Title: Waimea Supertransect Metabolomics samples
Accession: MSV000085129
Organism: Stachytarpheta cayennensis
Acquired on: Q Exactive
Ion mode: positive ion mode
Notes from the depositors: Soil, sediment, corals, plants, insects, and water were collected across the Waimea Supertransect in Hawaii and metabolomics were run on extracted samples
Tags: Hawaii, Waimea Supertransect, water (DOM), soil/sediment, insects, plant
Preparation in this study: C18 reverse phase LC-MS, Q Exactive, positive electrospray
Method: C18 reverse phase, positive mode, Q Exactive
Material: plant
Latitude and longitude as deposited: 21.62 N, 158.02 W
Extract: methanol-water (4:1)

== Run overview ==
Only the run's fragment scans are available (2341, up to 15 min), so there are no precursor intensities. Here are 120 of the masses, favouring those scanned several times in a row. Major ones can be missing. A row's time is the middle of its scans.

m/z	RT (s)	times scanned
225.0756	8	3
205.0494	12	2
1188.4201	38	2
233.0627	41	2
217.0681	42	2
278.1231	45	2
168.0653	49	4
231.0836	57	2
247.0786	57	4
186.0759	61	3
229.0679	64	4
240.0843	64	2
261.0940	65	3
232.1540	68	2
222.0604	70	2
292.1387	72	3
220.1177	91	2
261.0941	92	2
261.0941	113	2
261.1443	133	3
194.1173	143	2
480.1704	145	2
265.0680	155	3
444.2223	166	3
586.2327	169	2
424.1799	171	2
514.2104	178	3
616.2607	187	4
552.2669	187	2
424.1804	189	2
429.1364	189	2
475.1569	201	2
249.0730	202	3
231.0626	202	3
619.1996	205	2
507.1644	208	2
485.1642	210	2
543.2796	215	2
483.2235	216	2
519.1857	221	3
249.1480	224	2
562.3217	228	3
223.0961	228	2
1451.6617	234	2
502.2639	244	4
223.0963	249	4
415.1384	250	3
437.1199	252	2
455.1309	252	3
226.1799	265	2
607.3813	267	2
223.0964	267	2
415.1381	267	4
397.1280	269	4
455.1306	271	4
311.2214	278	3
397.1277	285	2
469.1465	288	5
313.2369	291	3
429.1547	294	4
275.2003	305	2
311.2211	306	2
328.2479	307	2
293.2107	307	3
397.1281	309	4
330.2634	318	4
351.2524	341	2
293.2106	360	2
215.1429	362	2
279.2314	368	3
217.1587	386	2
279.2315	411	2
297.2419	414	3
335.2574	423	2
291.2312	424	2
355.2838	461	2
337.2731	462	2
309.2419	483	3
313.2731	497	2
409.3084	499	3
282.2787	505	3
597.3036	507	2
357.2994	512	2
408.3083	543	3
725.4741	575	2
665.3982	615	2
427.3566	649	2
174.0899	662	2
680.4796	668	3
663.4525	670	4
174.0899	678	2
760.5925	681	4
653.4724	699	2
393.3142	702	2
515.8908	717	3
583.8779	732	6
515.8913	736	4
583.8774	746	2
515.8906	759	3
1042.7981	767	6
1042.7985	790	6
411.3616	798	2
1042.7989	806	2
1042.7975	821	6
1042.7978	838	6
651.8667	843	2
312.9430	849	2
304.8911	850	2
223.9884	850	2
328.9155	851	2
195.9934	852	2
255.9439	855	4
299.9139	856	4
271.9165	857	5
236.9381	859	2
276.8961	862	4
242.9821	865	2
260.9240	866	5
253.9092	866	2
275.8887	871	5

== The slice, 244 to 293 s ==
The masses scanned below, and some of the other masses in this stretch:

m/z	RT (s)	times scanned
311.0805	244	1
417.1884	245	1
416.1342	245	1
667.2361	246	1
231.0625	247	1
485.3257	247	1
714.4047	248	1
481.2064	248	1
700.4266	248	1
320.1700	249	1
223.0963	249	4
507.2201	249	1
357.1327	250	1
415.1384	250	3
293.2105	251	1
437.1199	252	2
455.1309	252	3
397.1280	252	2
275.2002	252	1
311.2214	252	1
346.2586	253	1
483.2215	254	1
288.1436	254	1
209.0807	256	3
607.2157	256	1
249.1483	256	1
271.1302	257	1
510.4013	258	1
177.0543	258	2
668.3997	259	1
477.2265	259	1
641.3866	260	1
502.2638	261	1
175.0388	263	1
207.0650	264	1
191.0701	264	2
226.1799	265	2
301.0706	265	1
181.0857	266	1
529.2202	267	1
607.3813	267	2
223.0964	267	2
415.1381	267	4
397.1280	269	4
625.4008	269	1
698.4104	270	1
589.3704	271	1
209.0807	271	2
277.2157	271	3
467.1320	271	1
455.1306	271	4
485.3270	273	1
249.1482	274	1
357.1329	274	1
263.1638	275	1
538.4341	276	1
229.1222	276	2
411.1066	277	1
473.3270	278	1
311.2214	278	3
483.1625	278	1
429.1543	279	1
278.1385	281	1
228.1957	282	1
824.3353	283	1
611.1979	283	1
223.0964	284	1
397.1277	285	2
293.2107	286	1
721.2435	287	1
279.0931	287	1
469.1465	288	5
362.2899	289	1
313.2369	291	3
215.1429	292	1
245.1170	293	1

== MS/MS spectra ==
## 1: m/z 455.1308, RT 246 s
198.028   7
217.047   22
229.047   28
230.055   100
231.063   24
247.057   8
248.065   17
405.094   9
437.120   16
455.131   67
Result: Ion formula C22H24NaO9+; adduct and structure open. Another ion of the same compound would help confirm this. Confidence 0.91.
Fragment ions:
455.131 C22H24NaO9+ precursor
437.120 C22H22NaO8+ loss of H2O
248.065 C11H13NaO5+•
247.057 C11H12NaO5+
231.063 C11H12NaO4+
230.055 C11H11NaO4+•
229.047 C11H10NaO4+
217.047 C10H10NaO4+

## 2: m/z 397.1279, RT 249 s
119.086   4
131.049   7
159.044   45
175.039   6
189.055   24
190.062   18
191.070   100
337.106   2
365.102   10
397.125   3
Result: Ion formula C22H21O7+; adduct and structure open. Confidence 0.99.
Fragment ions:
397.125 C22H21O7+ precursor
365.102 C21H17O6+ loss of CH4O
191.070 C11H11O3+
190.062 C11H10O3+•
189.055 C11H9O3+
175.039 C10H7O3+
159.044 C10H7O2+
131.049 C9H7O+

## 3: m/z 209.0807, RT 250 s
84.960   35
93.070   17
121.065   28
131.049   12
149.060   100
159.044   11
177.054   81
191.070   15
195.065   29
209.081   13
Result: Ion formula C11H13O4+; adduct and structure open. Confidence 1.00.
Fragment ions:
209.081 C11H13O4+ precursor
195.065 C10H11O4+ loss of CH2
191.070 C11H11O3+ loss of H2O
177.054 C10H9O3+ loss of CH4O
159.044 C10H7O2+
149.060 C9H9O2+ loss of C2H4O2
131.049 C9H7O+ loss of C2H6O3
121.065 C8H9O+ loss of C3H4O3
93.070 C7H9+

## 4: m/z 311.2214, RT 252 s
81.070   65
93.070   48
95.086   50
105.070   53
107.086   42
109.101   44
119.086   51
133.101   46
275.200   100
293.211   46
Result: Ion formula C18H31O4+; adduct and structure open. Confidence 1.00. Likely class: Fatty Acyls.
Fragment ions:
293.211 C18H29O3+ loss of H2O
133.101 C10H13+
119.086 C9H11+
109.101 C8H13+
107.086 C8H11+
105.070 C8H9+
95.086 C7H11+
93.070 C7H9+
81.070 C6H9+

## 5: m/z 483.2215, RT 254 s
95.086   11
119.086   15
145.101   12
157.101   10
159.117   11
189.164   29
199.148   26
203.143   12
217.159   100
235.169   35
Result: Ion formula C24H35O10+; adduct and structure open. Confidence 0.99. Likely class: Prenol lipids.
Fragment ions:
235.169 C15H23O2+
217.159 C15H21O+
203.143 C14H19O+
199.148 C15H19+
189.164 C14H21+
159.117 C12H15+
157.101 C12H13+
145.101 C11H13+
119.086 C9H11+
95.086 C7H11+

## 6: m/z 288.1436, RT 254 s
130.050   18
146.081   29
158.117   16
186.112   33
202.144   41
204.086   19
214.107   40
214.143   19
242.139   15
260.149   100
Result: Best ion formula, uncertain: C13H22NO6+. Confidence 0.78.
Fragment ions:
260.149 C12H22NO5+ loss of CO
242.139 C12H20NO4+ loss of CH2O2
214.107 C10H16NO4+ loss of C3H6O2
204.086 C8H14NO5+ loss of C5H8O
202.144 C10H20NO3+ loss of C3H2O3
186.112 C9H16NO3+
158.117 C8H16NO2+
146.081 C6H12NO3+
130.050 C5H8NO3+

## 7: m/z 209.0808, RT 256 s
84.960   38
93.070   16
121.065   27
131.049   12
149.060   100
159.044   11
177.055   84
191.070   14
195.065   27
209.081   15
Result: Ion formula C11H13O4+; adduct and structure open. Confidence 1.00.
Fragment ions:
209.081 C11H13O4+ precursor
195.065 C10H11O4+ loss of CH2
191.070 C11H11O3+ loss of H2O
177.055 C10H9O3+ loss of CH4O
159.044 C10H7O2+
149.060 C9H9O2+ loss of C2H4O2
131.049 C9H7O+ loss of C2H6O3
121.065 C8H9O+ loss of C3H4O3
93.070 C7H9+

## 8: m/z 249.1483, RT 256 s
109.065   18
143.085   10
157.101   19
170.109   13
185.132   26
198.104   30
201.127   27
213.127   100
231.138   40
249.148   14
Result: Ion formula C15H21O3+; adduct and structure open. Confidence 1.00. Likely class: Indanes.
Fragment ions:
249.148 C15H21O3+ precursor
231.138 C15H19O2+ loss of H2O
213.127 C15H17O+ loss of 2 H2O
201.127 C14H17O+ loss of CH4O2
198.104 C14H14O+•
185.132 C14H17+ loss of CH2O2 + H2O
170.109 C13H14+•
157.101 C12H13+ loss of C3H8O3
143.085 C11H11+
109.065 C7H9O+

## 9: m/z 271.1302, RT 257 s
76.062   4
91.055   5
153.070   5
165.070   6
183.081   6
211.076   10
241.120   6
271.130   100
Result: C15H20NaO3+; most likely C15H20O3 as [M+Na]+. No structure assigned. Confidence 0.70.
Fragment ions:
271.130 C15H20NaO3+ precursor
241.120 C14H18NaO2+ loss of CH2O
183.081 C13H11O+
165.070 C13H9+
153.070 C12H9+
91.055 C7H7+

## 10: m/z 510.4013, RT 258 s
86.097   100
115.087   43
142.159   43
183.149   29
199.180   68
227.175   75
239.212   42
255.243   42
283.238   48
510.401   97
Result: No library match. Tentative formulas, best first: C27H52N5O4+, score 0.41. Low-mass fragments fit 142.159 C9H20N+, 115.087 C5H11N2O+, 86.097 C5H12N+. Commonly read as 86.097 (leucine or isoleucine immonium), though other structures fit.

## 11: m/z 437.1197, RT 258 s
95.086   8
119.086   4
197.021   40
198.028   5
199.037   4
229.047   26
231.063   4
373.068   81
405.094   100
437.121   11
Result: C22H22NaO8+; most likely C22H22O8 as [M+Na]+. No structure assigned. Confidence 0.91.
Fragment ions:
437.121 C22H22NaO8+ precursor
405.094 C21H18NaO7+ loss of CH4O
231.063 C11H12NaO4+
229.047 C11H10NaO4+
199.037 C10H8NaO3+
197.021 C10H6NaO3+
95.086 C7H11+

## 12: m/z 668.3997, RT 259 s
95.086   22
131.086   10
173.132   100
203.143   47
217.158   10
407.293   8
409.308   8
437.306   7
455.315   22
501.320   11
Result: C35H58NO11+; most likely C35H54O11 as [M+NH4]+. No structure assigned. Confidence 0.99.
Fragment ions:
455.315 C29H43O4+
217.158 C15H21O+
203.143 C14H19O+
173.132 C13H17+
131.086 C10H11+
95.086 C7H11+

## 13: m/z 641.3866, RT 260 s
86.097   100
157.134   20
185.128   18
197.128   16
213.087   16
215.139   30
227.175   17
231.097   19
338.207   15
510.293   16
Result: C30H53N6O9+; most likely C30H52N6O9 as [M+H]+. No structure assigned. Confidence 0.98. Likely class: Carboxylic acids and derivatives.
Fragment ions:
510.293 C24H40N5O7+
231.097 C9H15N2O5+
227.175 C12H23N2O2+
215.139 C10H19N2O3+
213.087 C9H13N2O4+
197.128 C10H17N2O2+
185.128 C9H17N2O2+
157.134 C8H17N2O+
86.097 C5H12N+

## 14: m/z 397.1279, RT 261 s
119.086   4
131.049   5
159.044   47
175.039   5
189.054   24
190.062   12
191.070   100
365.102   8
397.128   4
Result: Ion formula C22H21O7+; adduct and structure open. Confidence 0.99.
Fragment ions:
397.128 C22H21O7+ precursor
365.102 C21H17O6+ loss of CH4O
191.070 C11H11O3+
190.062 C11H10O3+•
189.054 C11H9O3+
175.039 C10H7O3+
159.044 C10H7O2+
131.049 C9H7O+

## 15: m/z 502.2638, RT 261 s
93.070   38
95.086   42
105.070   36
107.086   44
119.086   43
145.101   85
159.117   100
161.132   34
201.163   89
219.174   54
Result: C24H40NO10+; most likely C24H36O10 as [M+NH4]+. No structure assigned. Confidence 0.99. Likely class: Prenol lipids.
Fragment ions:
219.174 C15H23O+
201.163 C15H21+
161.132 C12H17+
159.117 C12H15+
145.101 C11H13+
119.086 C9H11+
107.086 C8H11+
105.070 C8H9+
95.086 C7H11+
93.070 C7H9+

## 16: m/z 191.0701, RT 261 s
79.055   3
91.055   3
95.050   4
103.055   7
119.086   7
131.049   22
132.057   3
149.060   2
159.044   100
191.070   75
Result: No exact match. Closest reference: Sinapyl alcohol, COc1cc(C=CCO)cc(OC)c1O ([M+H-H2O]+ 193.0859), shifted by -2.0157 (-H2). That gives C11H11O3+. The scaffold is a hypothesis.
Fragment ions:
191.070 C11H11O3+ precursor
159.044 C10H7O2+ loss of CH4O
149.060 C9H9O2+ loss of C2H2O
131.049 C9H7O+ loss of C2H4O2
119.086 C9H11+ loss of C2O3
103.055 C8H7+ loss of C3H4O3
95.050 C6H7O+ loss of C5H4O2
91.055 C7H7+
79.055 C6H7+

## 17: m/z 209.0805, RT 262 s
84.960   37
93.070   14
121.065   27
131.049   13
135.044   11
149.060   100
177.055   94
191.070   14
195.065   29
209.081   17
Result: Ion formula C11H13O4+; adduct and structure open. Confidence 1.00.
Fragment ions:
209.081 C11H13O4+ precursor
195.065 C10H11O4+ loss of CH2
191.070 C11H11O3+ loss of H2O
177.055 C10H9O3+ loss of CH4O
149.060 C9H9O2+ loss of C2H4O2
135.044 C8H7O2+ loss of C3H6O2
131.049 C9H7O+ loss of C2H6O3
121.065 C8H9O+ loss of C3H4O3
93.070 C7H9+

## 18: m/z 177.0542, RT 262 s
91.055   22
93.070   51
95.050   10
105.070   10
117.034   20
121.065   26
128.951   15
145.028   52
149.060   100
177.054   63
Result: Ion formula C10H9O3+; adduct and structure open. Confidence 1.00. Likely class: Benzofurans.
Fragment ions:
177.054 C10H9O3+ precursor
149.060 C9H9O2+ loss of CO
145.028 C9H5O2+ loss of CH4O
121.065 C8H9O+ loss of C2O2
117.034 C8H5O+ loss of C2H4O2
105.070 C8H9+ loss of C2O3
95.050 C6H7O+ loss of C4H2O2
93.070 C7H9+ loss of C3O3
91.055 C7H7+ loss of C3H2O3

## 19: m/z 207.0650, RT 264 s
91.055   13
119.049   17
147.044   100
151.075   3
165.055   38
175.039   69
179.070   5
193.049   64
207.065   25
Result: Ion formula C11H11O4+; adduct and structure open. Confidence 1.00.
Fragment ions:
207.065 C11H11O4+ precursor
193.049 C10H9O4+ loss of CH2
179.070 C10H11O3+ loss of CO
175.039 C10H7O3+ loss of CH4O
165.055 C9H9O3+ loss of C2H2O
147.044 C9H7O2+ loss of C2H4O2
119.049 C8H7O+ loss of C3H4O3
91.055 C7H7+

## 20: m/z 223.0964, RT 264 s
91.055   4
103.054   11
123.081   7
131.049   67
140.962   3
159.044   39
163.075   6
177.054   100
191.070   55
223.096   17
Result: C12H15O4+; most likely C12H14O4 as [M+H]+. No structure assigned. Confidence 0.91.
Fragment ions:
223.096 C12H15O4+ precursor
191.070 C11H11O3+ loss of CH4O
177.054 C10H9O3+ loss of C2H6O
163.075 C10H11O2+ loss of C2H4O2
159.044 C10H7O2+
131.049 C9H7O+ loss of C3H8O3
123.081 C8H11O+
103.054 C8H7+
91.055 C7H7+
Candidates for C12H14O4 [M+H]+, with the chance of each:
0.06 dimethyl 2-benzylpropanedioate, COC(=O)C(Cc1ccccc1)C(=O)OC
0.04 dimethyl 3,3a,6,6a-tetrahydropentalene-1,4-dicarboxylate, COC(=O)C1=CCC2C(C(=O)OC)=CCC12
0.90 other

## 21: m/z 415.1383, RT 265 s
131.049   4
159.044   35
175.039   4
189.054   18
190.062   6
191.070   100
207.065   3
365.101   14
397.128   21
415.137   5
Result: Ion formula C22H23O8+; adduct and structure open. Confidence 1.00.
Fragment ions:
415.137 C22H23O8+ precursor
397.128 C22H21O7+ loss of H2O
365.101 C21H17O6+
191.070 C11H11O3+
189.054 C11H9O3+
159.044 C10H7O2+
131.049 C9H7O+

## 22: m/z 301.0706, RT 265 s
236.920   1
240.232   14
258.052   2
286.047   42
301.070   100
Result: Ion formula C16H13O6+; adduct and structure open. Confidence 1.00. Likely class: Flavonoids.
Fragment ions:
301.070 C16H13O6+ precursor
286.047 C15H10O6+•

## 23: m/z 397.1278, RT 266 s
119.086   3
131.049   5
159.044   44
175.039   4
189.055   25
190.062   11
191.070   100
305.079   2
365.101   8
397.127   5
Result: Ion formula C22H21O7+; adduct and structure open. Confidence 0.99.
Fragment ions:
397.127 C22H21O7+ precursor
191.070 C11H11O3+
190.062 C11H10O3+•
189.055 C11H9O3+
175.039 C10H7O3+
159.044 C10H7O2+
131.049 C9H7O+

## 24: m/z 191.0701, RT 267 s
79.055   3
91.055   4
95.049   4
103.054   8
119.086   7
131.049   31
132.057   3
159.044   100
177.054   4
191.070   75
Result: Ion formula C11H11O3+; adduct and structure open. Confidence 1.00.
Fragment ions:
191.070 C11H11O3+ precursor
177.054 C10H9O3+ loss of CH2
159.044 C10H7O2+ loss of CH4O
131.049 C9H7O+ loss of C2H4O2
119.086 C9H11+ loss of C2O3
103.054 C8H7+ loss of C3H4O3
95.049 C6H7O+ loss of C5H4O2

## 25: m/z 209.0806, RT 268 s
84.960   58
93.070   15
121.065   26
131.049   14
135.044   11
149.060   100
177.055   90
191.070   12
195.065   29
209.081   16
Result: Ion formula C11H13O4+; adduct and structure open. Confidence 1.00.
Fragment ions:
209.081 C11H13O4+ precursor
195.065 C10H11O4+ loss of CH2
191.070 C11H11O3+ loss of H2O
177.055 C10H9O3+ loss of CH4O
149.060 C9H9O2+ loss of C2H4O2
135.044 C8H7O2+ loss of C3H6O2
131.049 C9H7O+ loss of C2H6O3
121.065 C8H9O+ loss of C3H4O3
93.070 C7H9+

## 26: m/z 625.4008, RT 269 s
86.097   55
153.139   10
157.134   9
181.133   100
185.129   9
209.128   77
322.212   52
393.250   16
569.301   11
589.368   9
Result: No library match. Formula: undetermined. Low-mass fragments fit 157.134 C8H17N2O+, 153.139 C9H17N2+, 86.097 C5H12N+. Commonly read as 86.097 (leucine or isoleucine immonium), though other structures fit.

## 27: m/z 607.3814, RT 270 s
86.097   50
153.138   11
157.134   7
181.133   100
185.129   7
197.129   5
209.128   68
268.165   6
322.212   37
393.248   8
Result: Best ion formula, uncertain: C30H51N6O7+. Confidence 0.68.
Fragment ions:
322.212 C17H28N3O3+
268.165 C13H22N3O3+
209.128 C11H17N2O2+
197.129 C10H17N2O2+
185.129 C9H17N2O2+
181.133 C10H17N2O+
157.134 C8H17N2O+
153.138 C9H17N2+
86.097 C5H12N+
Candidates for C30H50N6O7 [M+H]+, with the chance of each:
0.10 fusahexin, CC(C)CC1NC(=O)C(C)NC(=O)C(CC(C)C)NC(=O)C(CC(C)C)NC(=O)C2CCC3OC(C)C(NC1=O)C(=O)N32
0.07 CCC(C)C1NC(=O)C2CC=CN2C(=O)C(C(C)O)NC(=O)C(CC(C)C)NC(=O)C(C)NC(=O)C(CC(C)C)NC1=O (in silico)
0.83 other

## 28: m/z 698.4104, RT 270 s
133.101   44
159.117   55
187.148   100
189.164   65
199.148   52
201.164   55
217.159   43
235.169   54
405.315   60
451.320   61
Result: C36H60NO12+; most likely C36H56O12 as [M+NH4]+. No structure assigned. Confidence 0.99.
Fragment ions:
235.169 C15H23O2+
217.159 C15H21O+
201.164 C15H21+
199.148 C15H19+
189.164 C14H21+
187.148 C14H19+
159.117 C12H15+
133.101 C10H13+

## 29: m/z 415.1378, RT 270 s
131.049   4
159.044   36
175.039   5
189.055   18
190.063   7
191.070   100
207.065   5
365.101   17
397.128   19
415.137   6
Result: Ion formula C22H23O8+; adduct and structure open. Confidence 1.00.
Fragment ions:
415.137 C22H23O8+ precursor
397.128 C22H21O7+ loss of H2O
365.101 C21H17O6+
207.065 C11H11O4+
191.070 C11H11O3+
189.055 C11H9O3+
175.039 C10H7O3+
159.044 C10H7O2+

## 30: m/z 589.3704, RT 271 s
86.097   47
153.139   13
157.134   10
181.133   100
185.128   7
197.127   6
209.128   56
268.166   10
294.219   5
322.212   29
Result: Best ion formula, uncertain: C30H49N6O6+. Confidence 0.51.
Fragment ions:
322.212 C15H26N6O2+•
268.166 C13H22N3O3+
209.128 C11H17N2O2+
185.128 C9H17N2O2+
181.133 C10H17N2O+
157.134 C8H17N2O+
153.139 C9H17N2+
86.097 C5H12N+

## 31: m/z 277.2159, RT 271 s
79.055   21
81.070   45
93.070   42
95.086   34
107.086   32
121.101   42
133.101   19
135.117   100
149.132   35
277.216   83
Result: Ion formula C18H29O2+; adduct and structure open. Confidence 1.00.
Fragment ions:
277.216 C18H29O2+ precursor
149.132 C11H17+
135.117 C10H15+
133.101 C10H13+
121.101 C9H13+
107.086 C8H11+
95.086 C7H11+
93.070 C7H9+
81.070 C6H9+
79.055 C6H7+

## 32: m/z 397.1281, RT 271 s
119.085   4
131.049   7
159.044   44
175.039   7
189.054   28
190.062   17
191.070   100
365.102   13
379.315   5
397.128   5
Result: Ion formula C22H21O7+; adduct and structure open. Confidence 0.99.
Fragment ions:
397.128 C22H21O7+ precursor
365.102 C21H17O6+ loss of CH4O
191.070 C11H11O3+
190.062 C11H10O3+•
189.054 C11H9O3+
175.039 C10H7O3+
159.044 C10H7O2+
131.049 C9H7O+

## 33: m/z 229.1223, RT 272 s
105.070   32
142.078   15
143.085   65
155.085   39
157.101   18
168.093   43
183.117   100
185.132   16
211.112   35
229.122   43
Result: Ion formula C15H17O2+; adduct and structure open. Confidence 1.00.
Fragment ions:
229.122 C15H17O2+ precursor
211.112 C15H15O+ loss of H2O
185.132 C14H17+ loss of CO2
183.117 C14H15+ loss of CH2O2
168.093 C13H12+•
157.101 C12H13+ loss of C3H4O2
155.085 C12H11+ loss of C3H6O2
143.085 C11H11+ loss of C4H6O2
142.078 C11H10+•
105.070 C8H9+

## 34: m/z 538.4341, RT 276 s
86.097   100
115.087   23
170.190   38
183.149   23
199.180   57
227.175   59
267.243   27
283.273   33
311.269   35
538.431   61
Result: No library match. Formula: undetermined. Low-mass fragments fit 170.190 C11H24N+, 115.087 C5H11N2O+, 86.097 C5H12N+.

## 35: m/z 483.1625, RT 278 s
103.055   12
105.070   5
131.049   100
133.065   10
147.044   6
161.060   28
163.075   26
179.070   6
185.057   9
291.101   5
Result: C24H28NaO9+; most likely C24H28O9 as [M+Na]+. No structure assigned. Confidence 0.98. Likely class: Phenols.
Fragment ions:
291.101 C19H15O3+
185.057 C10H10NaO2+
179.070 C10H11O3+
163.075 C10H11O2+
161.060 C10H9O2+
147.044 C9H7O2+
133.065 C9H9O+
131.049 C9H7O+
105.070 C8H9+
103.055 C8H7+
Candidates for C24H28O9 [M+Na]+, with the chance of each:
0.50 COc1cc(C(O)C(COC(C)=O)Oc2ccc(C=CCOC(C)=O)cc2OC)ccc1O
0.04 COc1cc(C(O)C(COC(C)=O)Oc2ccc(C=CCOC(C)=O)cc2)cc(OC)c1O
0.46 other

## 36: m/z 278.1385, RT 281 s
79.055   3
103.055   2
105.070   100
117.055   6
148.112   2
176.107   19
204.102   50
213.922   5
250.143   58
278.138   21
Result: Ion formula C15H20NO4+; adduct and structure open. Confidence 0.98. Likely class: Carboxylic acids and derivatives.
Fragment ions:
278.138 C15H20NO4+ precursor
250.143 C14H20NO3+ loss of CO
204.102 C12H14NO2+ loss of C3H6O2
176.107 C11H14NO+
117.055 C5H9O3+
105.070 C8H9+

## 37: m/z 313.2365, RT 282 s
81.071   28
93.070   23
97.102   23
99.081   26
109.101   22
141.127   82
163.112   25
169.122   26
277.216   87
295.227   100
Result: Level 3: related to FA 18:2;O, with +O (+15.9949 Da). Ion C18H33O4+, neutral C18H32O4. The link is tentative.
Fragment ions:
295.227 C18H31O3+ loss of H2O
277.216 C18H29O2+ loss of 2 H2O
169.122 C10H17O2+
163.112 C11H15O+
109.101 C8H13+
99.081 C6H11O+
97.102 C7H13+
93.070 C7H9+
81.071 C6H9+

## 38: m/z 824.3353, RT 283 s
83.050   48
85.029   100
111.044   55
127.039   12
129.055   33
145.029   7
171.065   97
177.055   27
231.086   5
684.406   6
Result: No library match. Formula: undetermined. Low-mass fragments fit 129.055 C6H9O3+, 127.039 C6H7O3+, 111.044 C6H7O2+, 85.029 C4H5O2+, 83.050 C5H7O+.

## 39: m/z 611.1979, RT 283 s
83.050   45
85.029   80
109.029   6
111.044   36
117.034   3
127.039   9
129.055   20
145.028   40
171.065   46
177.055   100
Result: Best ion formula, uncertain: C28H35O15+. Confidence 0.62.
Fragment ions:
177.055 C10H9O3+
171.065 C8H11O4+
145.028 C9H5O2+
129.055 C6H9O3+
127.039 C6H7O3+
111.044 C6H7O2+
109.029 C6H5O2+
85.029 C4H5O2+
83.050 C5H7O+
Candidates for C28H34O15 [M+H]+, with the chance of each:
0.15 Neohesperidin, COc1ccc(C2CC(=O)c3c(O)cc(OC4OC(CO)C(O)C(O)C4OC4OC(C)C(O)C(O)C4O)cc3O2)cc1O
0.85 other

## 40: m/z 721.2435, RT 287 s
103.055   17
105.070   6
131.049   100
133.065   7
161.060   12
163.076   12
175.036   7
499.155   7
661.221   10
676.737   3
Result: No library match. Tentative formulas, best first: C45H37O9+, score 0.23. Low-mass fragments fit 105.070 C8H9+, 103.055 C8H7+.

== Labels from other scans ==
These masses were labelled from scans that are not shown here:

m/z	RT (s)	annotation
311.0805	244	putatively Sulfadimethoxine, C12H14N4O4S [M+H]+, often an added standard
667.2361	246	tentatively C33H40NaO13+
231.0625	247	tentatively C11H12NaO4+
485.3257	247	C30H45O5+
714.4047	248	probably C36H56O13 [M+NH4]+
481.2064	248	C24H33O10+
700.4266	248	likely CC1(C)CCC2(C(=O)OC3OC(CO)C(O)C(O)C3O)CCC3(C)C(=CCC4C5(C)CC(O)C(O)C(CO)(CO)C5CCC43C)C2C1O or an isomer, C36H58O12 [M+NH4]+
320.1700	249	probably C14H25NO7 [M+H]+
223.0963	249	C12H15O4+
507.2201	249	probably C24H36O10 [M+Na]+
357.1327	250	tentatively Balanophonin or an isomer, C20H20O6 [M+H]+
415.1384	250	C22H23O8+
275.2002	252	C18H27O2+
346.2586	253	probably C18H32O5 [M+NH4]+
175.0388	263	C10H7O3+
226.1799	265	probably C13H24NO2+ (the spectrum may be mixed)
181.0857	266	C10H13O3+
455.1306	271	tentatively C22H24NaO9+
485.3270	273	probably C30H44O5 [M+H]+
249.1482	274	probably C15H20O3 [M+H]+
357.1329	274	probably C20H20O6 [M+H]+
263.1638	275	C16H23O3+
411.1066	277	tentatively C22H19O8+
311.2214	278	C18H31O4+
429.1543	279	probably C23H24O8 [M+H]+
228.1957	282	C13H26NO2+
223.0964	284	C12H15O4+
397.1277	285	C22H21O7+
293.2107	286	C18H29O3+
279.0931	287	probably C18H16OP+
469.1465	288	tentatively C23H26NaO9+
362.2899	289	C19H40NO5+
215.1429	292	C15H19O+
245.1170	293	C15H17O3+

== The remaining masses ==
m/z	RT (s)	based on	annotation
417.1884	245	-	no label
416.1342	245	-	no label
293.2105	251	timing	probably [M+H-2H2O]+ of the molecule that gives 346.2586 (C18H32O5)
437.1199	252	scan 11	probably C22H22O8 [M+Na]+
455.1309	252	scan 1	probably C22H24NaO9+
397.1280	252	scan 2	C22H21O7+
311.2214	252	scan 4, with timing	probably [M+H-H2O]+ of the molecule that gives 346.2586 (C18H32O5)
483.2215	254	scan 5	C24H35O10+
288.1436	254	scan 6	tentatively C13H22NO6+
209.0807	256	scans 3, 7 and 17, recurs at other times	C11H13O4+ (perhaps background, or a peak's tail)
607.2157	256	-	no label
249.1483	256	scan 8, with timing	probably [M+H]+ of the molecule that gives 271.1302 (C15H20O3)
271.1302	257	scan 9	probably C15H20O3 [M+Na]+
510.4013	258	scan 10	no label
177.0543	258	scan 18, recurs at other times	C10H9O3+ (perhaps background, or a peak's tail)
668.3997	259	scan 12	probably C35H54O11 [M+NH4]+
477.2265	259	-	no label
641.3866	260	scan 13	probably C30H52N6O9 [M+H]+
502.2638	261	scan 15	probably C24H36O10 [M+NH4]+
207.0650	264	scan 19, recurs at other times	C11H11O4+ (perhaps background, or a peak's tail)
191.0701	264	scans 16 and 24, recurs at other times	C11H11O3+ (perhaps background, or a peak's tail)
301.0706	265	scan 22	C16H13O6+
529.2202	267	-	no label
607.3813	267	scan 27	tentatively C30H51N6O7+
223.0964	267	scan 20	probably C12H14O4 [M+H]+
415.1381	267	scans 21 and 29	C22H23O8+
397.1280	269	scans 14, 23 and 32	C22H21O7+
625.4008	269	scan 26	no label
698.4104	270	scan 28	probably C36H56O12 [M+NH4]+
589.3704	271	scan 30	tentatively C30H49N6O6+
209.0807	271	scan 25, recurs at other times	C11H13O4+ (perhaps background, or a peak's tail)
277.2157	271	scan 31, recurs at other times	C18H29O2+ (perhaps background, or a peak's tail)
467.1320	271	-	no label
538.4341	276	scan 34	no label
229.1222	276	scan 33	C15H17O2+
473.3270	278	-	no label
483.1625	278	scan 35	probably C24H28O9 [M+Na]+
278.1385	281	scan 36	C15H20NO4+
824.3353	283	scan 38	no label
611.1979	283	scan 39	tentatively C28H35O15+
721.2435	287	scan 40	no label
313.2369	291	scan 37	C18H33O4+

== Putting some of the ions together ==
- At 253 s, 3 masses probably come from one molecule, C18H32O5: 346.2586 [M+NH4]+, 311.2214 [M+H-H2O]+ and 293.2105 [M+H-2H2O]+.
- At 257 s, 2 masses probably come from one molecule, C15H20O3: 271.1302 [M+Na]+ and 249.1483 [M+H]+.